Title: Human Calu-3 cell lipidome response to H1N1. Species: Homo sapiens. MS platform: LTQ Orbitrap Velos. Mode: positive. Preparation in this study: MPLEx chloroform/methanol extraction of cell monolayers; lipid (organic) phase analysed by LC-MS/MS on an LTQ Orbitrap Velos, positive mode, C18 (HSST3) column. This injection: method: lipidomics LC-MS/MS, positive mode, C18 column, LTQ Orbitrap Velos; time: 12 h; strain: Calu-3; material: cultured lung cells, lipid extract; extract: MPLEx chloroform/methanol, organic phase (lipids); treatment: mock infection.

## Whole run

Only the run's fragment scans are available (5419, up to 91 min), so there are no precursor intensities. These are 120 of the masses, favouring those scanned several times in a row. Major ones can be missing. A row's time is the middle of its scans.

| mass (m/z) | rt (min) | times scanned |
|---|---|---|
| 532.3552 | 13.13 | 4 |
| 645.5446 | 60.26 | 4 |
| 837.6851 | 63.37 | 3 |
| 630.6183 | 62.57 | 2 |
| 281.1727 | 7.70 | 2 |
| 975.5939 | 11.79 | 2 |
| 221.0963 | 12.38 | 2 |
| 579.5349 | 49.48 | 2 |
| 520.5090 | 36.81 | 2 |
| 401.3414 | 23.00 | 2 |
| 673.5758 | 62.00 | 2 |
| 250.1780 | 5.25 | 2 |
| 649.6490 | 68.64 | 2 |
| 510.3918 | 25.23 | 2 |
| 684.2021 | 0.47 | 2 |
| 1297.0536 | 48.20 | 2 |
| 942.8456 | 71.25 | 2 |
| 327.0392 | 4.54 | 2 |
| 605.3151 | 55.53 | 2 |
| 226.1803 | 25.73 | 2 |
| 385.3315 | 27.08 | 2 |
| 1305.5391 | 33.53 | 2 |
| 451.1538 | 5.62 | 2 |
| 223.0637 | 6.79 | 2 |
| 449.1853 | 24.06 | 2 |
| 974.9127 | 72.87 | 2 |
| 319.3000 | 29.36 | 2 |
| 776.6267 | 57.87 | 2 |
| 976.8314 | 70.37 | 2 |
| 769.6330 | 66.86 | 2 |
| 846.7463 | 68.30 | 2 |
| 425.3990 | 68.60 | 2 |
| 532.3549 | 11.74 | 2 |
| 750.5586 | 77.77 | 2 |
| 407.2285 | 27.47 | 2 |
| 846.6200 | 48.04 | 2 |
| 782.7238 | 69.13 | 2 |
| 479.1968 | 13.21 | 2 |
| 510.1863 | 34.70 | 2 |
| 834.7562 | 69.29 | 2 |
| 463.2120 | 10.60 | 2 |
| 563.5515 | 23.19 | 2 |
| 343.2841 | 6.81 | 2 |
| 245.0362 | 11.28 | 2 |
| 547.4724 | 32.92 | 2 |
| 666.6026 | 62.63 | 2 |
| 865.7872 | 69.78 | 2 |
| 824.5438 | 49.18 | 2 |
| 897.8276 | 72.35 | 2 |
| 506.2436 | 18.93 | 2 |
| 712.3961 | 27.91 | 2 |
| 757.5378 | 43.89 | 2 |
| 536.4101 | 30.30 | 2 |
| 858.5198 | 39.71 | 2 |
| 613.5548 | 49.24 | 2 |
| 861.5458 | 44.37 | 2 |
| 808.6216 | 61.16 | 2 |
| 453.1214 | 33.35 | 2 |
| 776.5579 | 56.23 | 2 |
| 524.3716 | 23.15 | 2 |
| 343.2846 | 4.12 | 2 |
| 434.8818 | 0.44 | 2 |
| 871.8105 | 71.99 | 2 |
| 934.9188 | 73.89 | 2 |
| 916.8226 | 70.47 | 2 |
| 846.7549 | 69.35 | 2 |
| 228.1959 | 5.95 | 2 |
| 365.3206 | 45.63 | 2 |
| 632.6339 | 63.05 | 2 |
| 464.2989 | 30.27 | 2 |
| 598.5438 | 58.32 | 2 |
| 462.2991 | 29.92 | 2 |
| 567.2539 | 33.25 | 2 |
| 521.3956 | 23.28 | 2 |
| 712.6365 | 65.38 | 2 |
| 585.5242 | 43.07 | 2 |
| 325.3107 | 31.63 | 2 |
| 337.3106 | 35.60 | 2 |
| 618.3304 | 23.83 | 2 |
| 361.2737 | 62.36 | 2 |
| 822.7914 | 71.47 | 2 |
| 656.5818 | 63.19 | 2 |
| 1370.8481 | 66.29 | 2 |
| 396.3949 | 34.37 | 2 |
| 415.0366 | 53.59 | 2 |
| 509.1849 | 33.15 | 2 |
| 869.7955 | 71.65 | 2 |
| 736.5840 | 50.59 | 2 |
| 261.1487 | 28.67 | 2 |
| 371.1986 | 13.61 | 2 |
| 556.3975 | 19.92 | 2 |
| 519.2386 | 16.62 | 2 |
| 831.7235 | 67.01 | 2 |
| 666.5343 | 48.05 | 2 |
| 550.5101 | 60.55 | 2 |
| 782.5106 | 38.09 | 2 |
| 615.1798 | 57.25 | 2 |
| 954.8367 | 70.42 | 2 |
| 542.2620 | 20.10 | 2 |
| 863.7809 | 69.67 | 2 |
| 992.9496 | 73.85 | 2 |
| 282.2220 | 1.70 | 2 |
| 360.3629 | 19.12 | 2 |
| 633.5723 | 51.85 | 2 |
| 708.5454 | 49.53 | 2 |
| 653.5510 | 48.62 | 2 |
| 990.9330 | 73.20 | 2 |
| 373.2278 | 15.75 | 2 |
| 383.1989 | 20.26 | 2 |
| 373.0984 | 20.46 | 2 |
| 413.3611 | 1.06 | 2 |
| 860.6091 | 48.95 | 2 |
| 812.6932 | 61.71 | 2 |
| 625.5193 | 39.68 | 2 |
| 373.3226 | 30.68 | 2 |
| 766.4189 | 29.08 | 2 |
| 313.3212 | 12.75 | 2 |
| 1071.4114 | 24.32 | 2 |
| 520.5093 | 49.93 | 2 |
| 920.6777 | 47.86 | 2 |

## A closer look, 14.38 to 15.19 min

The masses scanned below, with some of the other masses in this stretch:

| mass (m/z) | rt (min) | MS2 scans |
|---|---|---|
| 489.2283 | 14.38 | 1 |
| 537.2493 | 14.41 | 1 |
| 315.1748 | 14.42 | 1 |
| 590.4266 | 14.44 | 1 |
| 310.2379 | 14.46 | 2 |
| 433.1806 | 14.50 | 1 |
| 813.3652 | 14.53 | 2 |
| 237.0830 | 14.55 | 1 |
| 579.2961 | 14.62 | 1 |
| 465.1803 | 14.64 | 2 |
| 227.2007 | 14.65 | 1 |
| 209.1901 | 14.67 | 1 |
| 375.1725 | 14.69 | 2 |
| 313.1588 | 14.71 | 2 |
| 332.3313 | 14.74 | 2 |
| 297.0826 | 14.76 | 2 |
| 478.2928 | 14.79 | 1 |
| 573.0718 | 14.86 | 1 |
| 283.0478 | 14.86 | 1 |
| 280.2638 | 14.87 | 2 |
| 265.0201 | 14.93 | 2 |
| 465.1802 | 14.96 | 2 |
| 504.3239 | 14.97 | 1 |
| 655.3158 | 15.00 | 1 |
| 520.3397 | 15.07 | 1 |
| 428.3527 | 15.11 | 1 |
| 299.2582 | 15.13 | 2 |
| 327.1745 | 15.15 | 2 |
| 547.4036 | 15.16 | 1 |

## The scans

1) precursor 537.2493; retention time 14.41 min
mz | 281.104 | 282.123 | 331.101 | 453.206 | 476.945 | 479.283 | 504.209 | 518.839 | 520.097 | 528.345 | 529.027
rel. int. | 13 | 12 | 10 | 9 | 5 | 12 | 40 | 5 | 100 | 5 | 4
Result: Reads as siloxane background ion. A better scan would help confirm this.

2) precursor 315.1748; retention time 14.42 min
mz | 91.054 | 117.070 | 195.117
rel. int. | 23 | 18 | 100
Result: Tentative composition C23H23O+.
Peak formulas, by exact mass:
- 91.054 = C7H7+
- 117.070 = C9H9+
- 195.117 = C15H15+

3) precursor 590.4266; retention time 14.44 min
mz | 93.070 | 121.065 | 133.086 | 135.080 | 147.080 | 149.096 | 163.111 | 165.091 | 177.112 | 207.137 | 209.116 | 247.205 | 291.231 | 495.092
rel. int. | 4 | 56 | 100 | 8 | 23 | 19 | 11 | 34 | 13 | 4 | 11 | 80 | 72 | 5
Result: Tentatively CCCCCCCCCc1ccc(OCCOCCOCCOCCOCCOCCOCCOCCO)cc1 or a related isomer (C31H56O9, [M+NH4]+).
Peak formulas, by exact mass:
- 93.070 = C7H9+
- 121.065 = C8H9O+
- 135.080 = C9H11O+
- 147.080 = C10H11O+
- 149.096 = C10H13O+
- 163.111 = C11H15O+
- 165.091 = C10H13O2+
- 209.116 = C12H17O3+
- 247.205 = C17H27O+
- 291.231 = C19H31O2+
Ranked candidates for C31H56O9 [M+NH4]+:
- 0.29 CCCCCCCCCc1ccc(OCCOCCOCCOCCOCCOCCOCCOCCO)cc1
- 0.04 CCC(C)CCC(CC)c1ccc(OCCOCCOCCOCCOCCOCCOCCOCCO)cc1
- 0.04 CCCCCCC(C)(C)c1ccc(OCCOCCOCCOCCOCCOCCOCCOCCO)cc1
- 0.03 CCCCC(CCCC)c1ccc(OCCOCCOCCOCCOCCOCCOCCOCCO)cc1
- 0.60 none of these

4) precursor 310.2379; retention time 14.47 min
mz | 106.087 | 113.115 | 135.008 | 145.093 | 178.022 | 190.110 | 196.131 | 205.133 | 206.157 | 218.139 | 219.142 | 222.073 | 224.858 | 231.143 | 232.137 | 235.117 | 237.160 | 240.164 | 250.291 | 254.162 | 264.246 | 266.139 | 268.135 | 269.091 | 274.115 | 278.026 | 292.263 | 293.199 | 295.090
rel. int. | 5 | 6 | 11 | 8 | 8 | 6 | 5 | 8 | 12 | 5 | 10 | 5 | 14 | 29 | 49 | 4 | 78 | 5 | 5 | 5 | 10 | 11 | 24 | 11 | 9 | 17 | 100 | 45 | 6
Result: Tentative composition C18H32NO3+. A better scan would help confirm this. Some main peaks are unassigned, so the spectrum may be mixed.

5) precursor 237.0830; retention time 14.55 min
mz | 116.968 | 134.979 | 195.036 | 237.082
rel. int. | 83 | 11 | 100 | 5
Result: Reads as inorganic or metal-containing ion.

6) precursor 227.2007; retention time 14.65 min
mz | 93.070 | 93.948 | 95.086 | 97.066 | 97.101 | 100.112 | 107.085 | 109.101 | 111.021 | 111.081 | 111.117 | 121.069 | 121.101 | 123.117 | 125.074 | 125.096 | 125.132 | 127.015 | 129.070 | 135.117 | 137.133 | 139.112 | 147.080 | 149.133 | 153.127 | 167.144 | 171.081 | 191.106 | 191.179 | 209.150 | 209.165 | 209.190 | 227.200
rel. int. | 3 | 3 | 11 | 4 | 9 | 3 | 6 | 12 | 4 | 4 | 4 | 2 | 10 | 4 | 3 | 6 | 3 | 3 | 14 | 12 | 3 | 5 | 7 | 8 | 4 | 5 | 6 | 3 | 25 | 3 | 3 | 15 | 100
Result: C14H27O2+; most likely C14H26O2 as [M+H]+. No structure assigned.
Peak formulas, by exact mass:
- 93.070 = C7H9+
- 95.086 = C7H11+
- 97.066 = C6H9O+
- 97.101 = C7H13+
- 107.085 = C8H11+
- 109.101 = C8H13+
- 111.081 = C7H11O+
- 111.117 = C8H15+
- 121.101 = C9H13+
- 123.117 = C9H15+
- 125.096 = C8H13O+
- 125.132 = C9H17+
- 137.133 = C10H17+ loss of C4H10O2
- 139.112 = C9H15O+ loss of C5H12O
- 149.133 = C11H17+
- 153.127 = C10H17O+ loss of C4H10O
- 167.144 = C11H19O+ loss of C3H8O
- 191.179 = C14H23+ loss of 2 H2O
- 209.190 = C14H25O+ loss of H2O
- 227.200 = C14H27O2+ precursor
Ranked candidates for C14H26O2 [M+H]+:
- 0.27 delta-Tetradecalactone, CCCCCCCCCC1CCCC(=O)O1
- 0.04 gamma-Tetradecalactone, CCCCCCCCCCC1CCC(=O)O1
- 0.69 none of these

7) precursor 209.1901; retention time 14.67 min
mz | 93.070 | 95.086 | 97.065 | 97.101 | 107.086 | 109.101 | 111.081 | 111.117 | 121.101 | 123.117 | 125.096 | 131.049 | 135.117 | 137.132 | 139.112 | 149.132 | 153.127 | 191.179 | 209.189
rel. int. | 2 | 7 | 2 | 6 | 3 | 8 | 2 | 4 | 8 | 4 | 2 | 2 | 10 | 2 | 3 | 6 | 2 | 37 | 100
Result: Appears at about the same time as scan 6, and together they fit one molecule, C14H26O2, as [M+H]+ there and [M+H-H2O]+ here. The ion is then C14H25O+.
Peak formulas, by exact mass:
- 93.070 = C7H9+
- 95.086 = C7H11+
- 97.065 = C6H9O+
- 97.101 = C7H13+
- 107.086 = C8H11+
- 109.101 = C8H13+
- 111.081 = C7H11O+ loss of C7H14
- 111.117 = C8H15+ loss of C6H10O
- 121.101 = C9H13+ loss of C5H12O
- 123.117 = C9H15+ loss of C5H10O
- 125.096 = C8H13O+ loss of C6H12
- 135.117 = C10H15+ loss of C4H10O
- 137.132 = C10H17+ loss of C4H8O
- 139.112 = C9H15O+ loss of C5H10
- 149.132 = C11H17+ loss of C3H8O
- 153.127 = C10H17O+ loss of C4H8
- 191.179 = C14H23+ loss of H2O
- 209.189 = C14H25O+ precursor

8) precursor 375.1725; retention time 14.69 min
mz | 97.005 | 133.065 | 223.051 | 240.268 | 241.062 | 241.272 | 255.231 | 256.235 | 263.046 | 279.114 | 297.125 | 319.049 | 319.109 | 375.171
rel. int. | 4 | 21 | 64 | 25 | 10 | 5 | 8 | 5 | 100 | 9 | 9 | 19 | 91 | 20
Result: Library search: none. Formula candidates: C21H28O4P+, score 0.36. Neutral losses: C4H8 to 319.109.

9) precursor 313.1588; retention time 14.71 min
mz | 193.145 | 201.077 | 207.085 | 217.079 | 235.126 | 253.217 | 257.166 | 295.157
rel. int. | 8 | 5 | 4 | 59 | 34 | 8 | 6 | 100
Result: Ion formula C23H21O+; adduct and structure open. A better scan would help confirm this. Some main peaks are unassigned, so the spectrum may be mixed.

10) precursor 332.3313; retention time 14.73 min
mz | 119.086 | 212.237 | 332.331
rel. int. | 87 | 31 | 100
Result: Ion formula C23H42N+; adduct and structure open. Class: Benzene and substituted derivatives.
Peak formulas, by exact mass:
- 119.086 = C9H11+
- 212.237 = C14H30N+
- 332.331 = C23H42N+ precursor

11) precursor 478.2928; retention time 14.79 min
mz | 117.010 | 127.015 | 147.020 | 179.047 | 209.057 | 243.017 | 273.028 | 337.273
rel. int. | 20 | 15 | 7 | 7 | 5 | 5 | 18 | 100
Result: LPE 18:2, C23H44NO7P, [M+H]+; lysophosphatidylethanolamine by its class-specific fragments.
Peak formulas, by exact mass:
- 127.015 = C2H8O4P+
- 147.020 = C5H8O3P+
- 179.047 = C6H12O4P+
- 209.057 = C7H14O5P+
- 337.273 = C21H37O3+

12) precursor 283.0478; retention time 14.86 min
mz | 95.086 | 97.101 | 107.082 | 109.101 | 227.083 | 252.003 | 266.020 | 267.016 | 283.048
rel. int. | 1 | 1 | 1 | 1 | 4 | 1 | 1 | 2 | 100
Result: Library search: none. Formula candidates: C13H12KN2O3+, score 0.22. Neutral losses: NH3 to 266.020. By mass alone: 97.101 C7H13+, 95.086 C7H11+.

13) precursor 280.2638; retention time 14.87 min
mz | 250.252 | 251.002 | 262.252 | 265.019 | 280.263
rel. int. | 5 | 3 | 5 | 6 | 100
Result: Ion formula C18H34NO+; adduct and structure open.
Peak formulas, by exact mass:
- 250.252 = C17H32N+ loss of CH2O
- 262.252 = C18H32N+ loss of H2O
- 280.263 = C18H34NO+ precursor

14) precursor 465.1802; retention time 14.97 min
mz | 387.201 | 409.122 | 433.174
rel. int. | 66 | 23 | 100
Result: Tentative composition C21H29N4O6S+. Another ion of the same compound would help confirm this. Some main peaks are unassigned, so the spectrum may be mixed.

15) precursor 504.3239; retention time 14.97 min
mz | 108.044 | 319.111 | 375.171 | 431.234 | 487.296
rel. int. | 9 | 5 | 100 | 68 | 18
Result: Tentative composition C29H47NO4P+.
Peak formulas, by exact mass:
- 319.111 = C17H20O4P+
- 375.171 = C21H28O4P+
- 431.234 = C25H36O4P+ loss of C4H11N
- 487.296 = C29H44O4P+ loss of NH3
Ranked candidates for C29H43O4P [M+NH4]+:
- 0.38 CC(C)(C)c1cc2c(c(C(C)(C)C)c1)OP(=O)(O)Oc1c(cc(C(C)(C)C)cc1C(C)(C)C)C2
- 0.62 none of these

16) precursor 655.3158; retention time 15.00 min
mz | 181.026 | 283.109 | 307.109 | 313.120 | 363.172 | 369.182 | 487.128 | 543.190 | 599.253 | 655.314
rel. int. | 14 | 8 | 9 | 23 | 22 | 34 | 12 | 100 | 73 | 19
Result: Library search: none. Formula candidates: C40H44N2NaO5+, score 0.28. Neutral losses: C4H8 to 599.253.

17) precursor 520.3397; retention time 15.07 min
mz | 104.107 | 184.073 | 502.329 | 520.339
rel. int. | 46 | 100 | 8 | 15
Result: [M+H]+ of LPC 18:2, C26H50NO7P (rule-based lipid annotation).
Peak formulas, by exact mass:
- 104.107 = C5H14NO+
- 184.073 = C5H15NO4P+
- 502.329 = C26H49NO6P+ loss of H2O
- 520.339 = C26H51NO7P+ precursor

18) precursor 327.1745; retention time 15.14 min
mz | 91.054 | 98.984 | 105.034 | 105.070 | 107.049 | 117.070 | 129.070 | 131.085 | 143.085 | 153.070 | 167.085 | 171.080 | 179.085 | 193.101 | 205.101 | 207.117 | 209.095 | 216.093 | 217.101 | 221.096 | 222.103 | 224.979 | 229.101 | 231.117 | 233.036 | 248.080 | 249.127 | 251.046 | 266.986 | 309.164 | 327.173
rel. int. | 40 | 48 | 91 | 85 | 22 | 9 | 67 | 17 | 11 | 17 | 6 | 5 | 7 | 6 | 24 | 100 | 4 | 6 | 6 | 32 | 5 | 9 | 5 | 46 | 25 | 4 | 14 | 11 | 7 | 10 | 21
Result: Tentative composition C24H23O+.
Peak formulas, by exact mass:
- 91.054 = C7H7+
- 105.034 = C7H5O+
- 105.070 = C8H9+
- 107.049 = C7H7O+
- 117.070 = C9H9+
- 129.070 = C10H9+
- 131.085 = C10H11+
- 143.085 = C11H11+
- 153.070 = C12H9+
- 167.085 = C13H11+
- 171.080 = C12H11O+
- 179.085 = C14H11+
- 193.101 = C15H13+
- 205.101 = C16H13+
- 207.117 = C16H15+
- 209.095 = C15H13O+
- 217.101 = C17H13+
- 221.096 = C16H13O+
- 229.101 = C18H13+ loss of C6H10O
- 231.117 = C18H15+ loss of C6H8O
- 249.127 = C18H17O+ loss of C6H6
- 309.164 = C24H21+ loss of H2O
- 327.173 = C24H23O+ precursor

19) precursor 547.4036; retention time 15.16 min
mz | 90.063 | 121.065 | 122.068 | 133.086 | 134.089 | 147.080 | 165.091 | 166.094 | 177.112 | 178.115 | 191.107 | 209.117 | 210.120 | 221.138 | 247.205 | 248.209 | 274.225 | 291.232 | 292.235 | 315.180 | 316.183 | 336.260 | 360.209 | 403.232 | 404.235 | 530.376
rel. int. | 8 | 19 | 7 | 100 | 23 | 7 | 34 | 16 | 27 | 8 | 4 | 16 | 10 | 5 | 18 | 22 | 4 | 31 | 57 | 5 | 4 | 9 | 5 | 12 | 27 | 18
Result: Tentative composition C29H56NO8+. The selected precursor is its M+1 isotope peak.

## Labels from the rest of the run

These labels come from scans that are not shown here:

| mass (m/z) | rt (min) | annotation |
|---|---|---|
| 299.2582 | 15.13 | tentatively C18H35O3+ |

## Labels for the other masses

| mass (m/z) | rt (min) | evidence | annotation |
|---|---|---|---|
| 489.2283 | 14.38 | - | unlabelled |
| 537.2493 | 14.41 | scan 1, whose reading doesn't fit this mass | unlabelled |
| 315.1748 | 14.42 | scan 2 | tentatively C23H23O+ |
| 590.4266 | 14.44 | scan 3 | tentatively CCCCCCCCCc1ccc(OCCOCCOCCOCCOCCOCCOCCOCCO)cc1 or an isomer, C31H56O9 [M+NH4]+, usually a lab contaminant |
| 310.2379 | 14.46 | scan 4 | tentatively C18H32NO3+ (the spectrum may be mixed) |
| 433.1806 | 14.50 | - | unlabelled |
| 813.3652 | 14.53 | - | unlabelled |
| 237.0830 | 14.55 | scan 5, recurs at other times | probably an inorganic or metal-containing ion (perhaps background, or a peak's tail) |
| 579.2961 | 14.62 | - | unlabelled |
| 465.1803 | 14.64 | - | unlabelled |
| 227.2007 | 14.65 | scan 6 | probably C14H26O2 [M+H]+ |
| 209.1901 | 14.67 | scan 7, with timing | probably [M+H-H2O]+ of the molecule that gives 227.2007 (C14H26O2) |
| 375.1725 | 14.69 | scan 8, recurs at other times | unlabelled (perhaps background, or a peak's tail) |
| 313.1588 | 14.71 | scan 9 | probably C23H21O+ (the spectrum may be mixed) |
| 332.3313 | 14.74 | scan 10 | C23H42N+ |
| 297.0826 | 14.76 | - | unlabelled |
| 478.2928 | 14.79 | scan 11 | LPE 18:2, C23H44NO7P [M+H]+ |
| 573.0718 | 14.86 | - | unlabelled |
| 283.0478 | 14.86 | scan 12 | unlabelled |
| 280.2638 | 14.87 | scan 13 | C18H34NO+ |
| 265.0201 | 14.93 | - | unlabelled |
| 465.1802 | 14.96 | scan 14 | tentatively C21H29N4O6S+ (the spectrum may be mixed) |
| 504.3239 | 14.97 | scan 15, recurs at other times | tentatively C29H47NO4P+ (perhaps background, or a peak's tail) |
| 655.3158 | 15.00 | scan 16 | unlabelled |
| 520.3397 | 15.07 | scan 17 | LPC 18:2, C26H50NO7P [M+H]+ |
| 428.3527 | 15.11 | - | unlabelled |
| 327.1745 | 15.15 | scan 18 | tentatively C24H23O+ |
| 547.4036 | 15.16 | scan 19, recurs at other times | perhaps an isotope peak of C29H56NO8+ (perhaps background, or a peak's tail) |

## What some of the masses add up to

- At 14.65 min, 2 masses probably come from one molecule, C14H26O2: 227.2007 [M+H]+ and 209.1901 [M+H-H2O]+.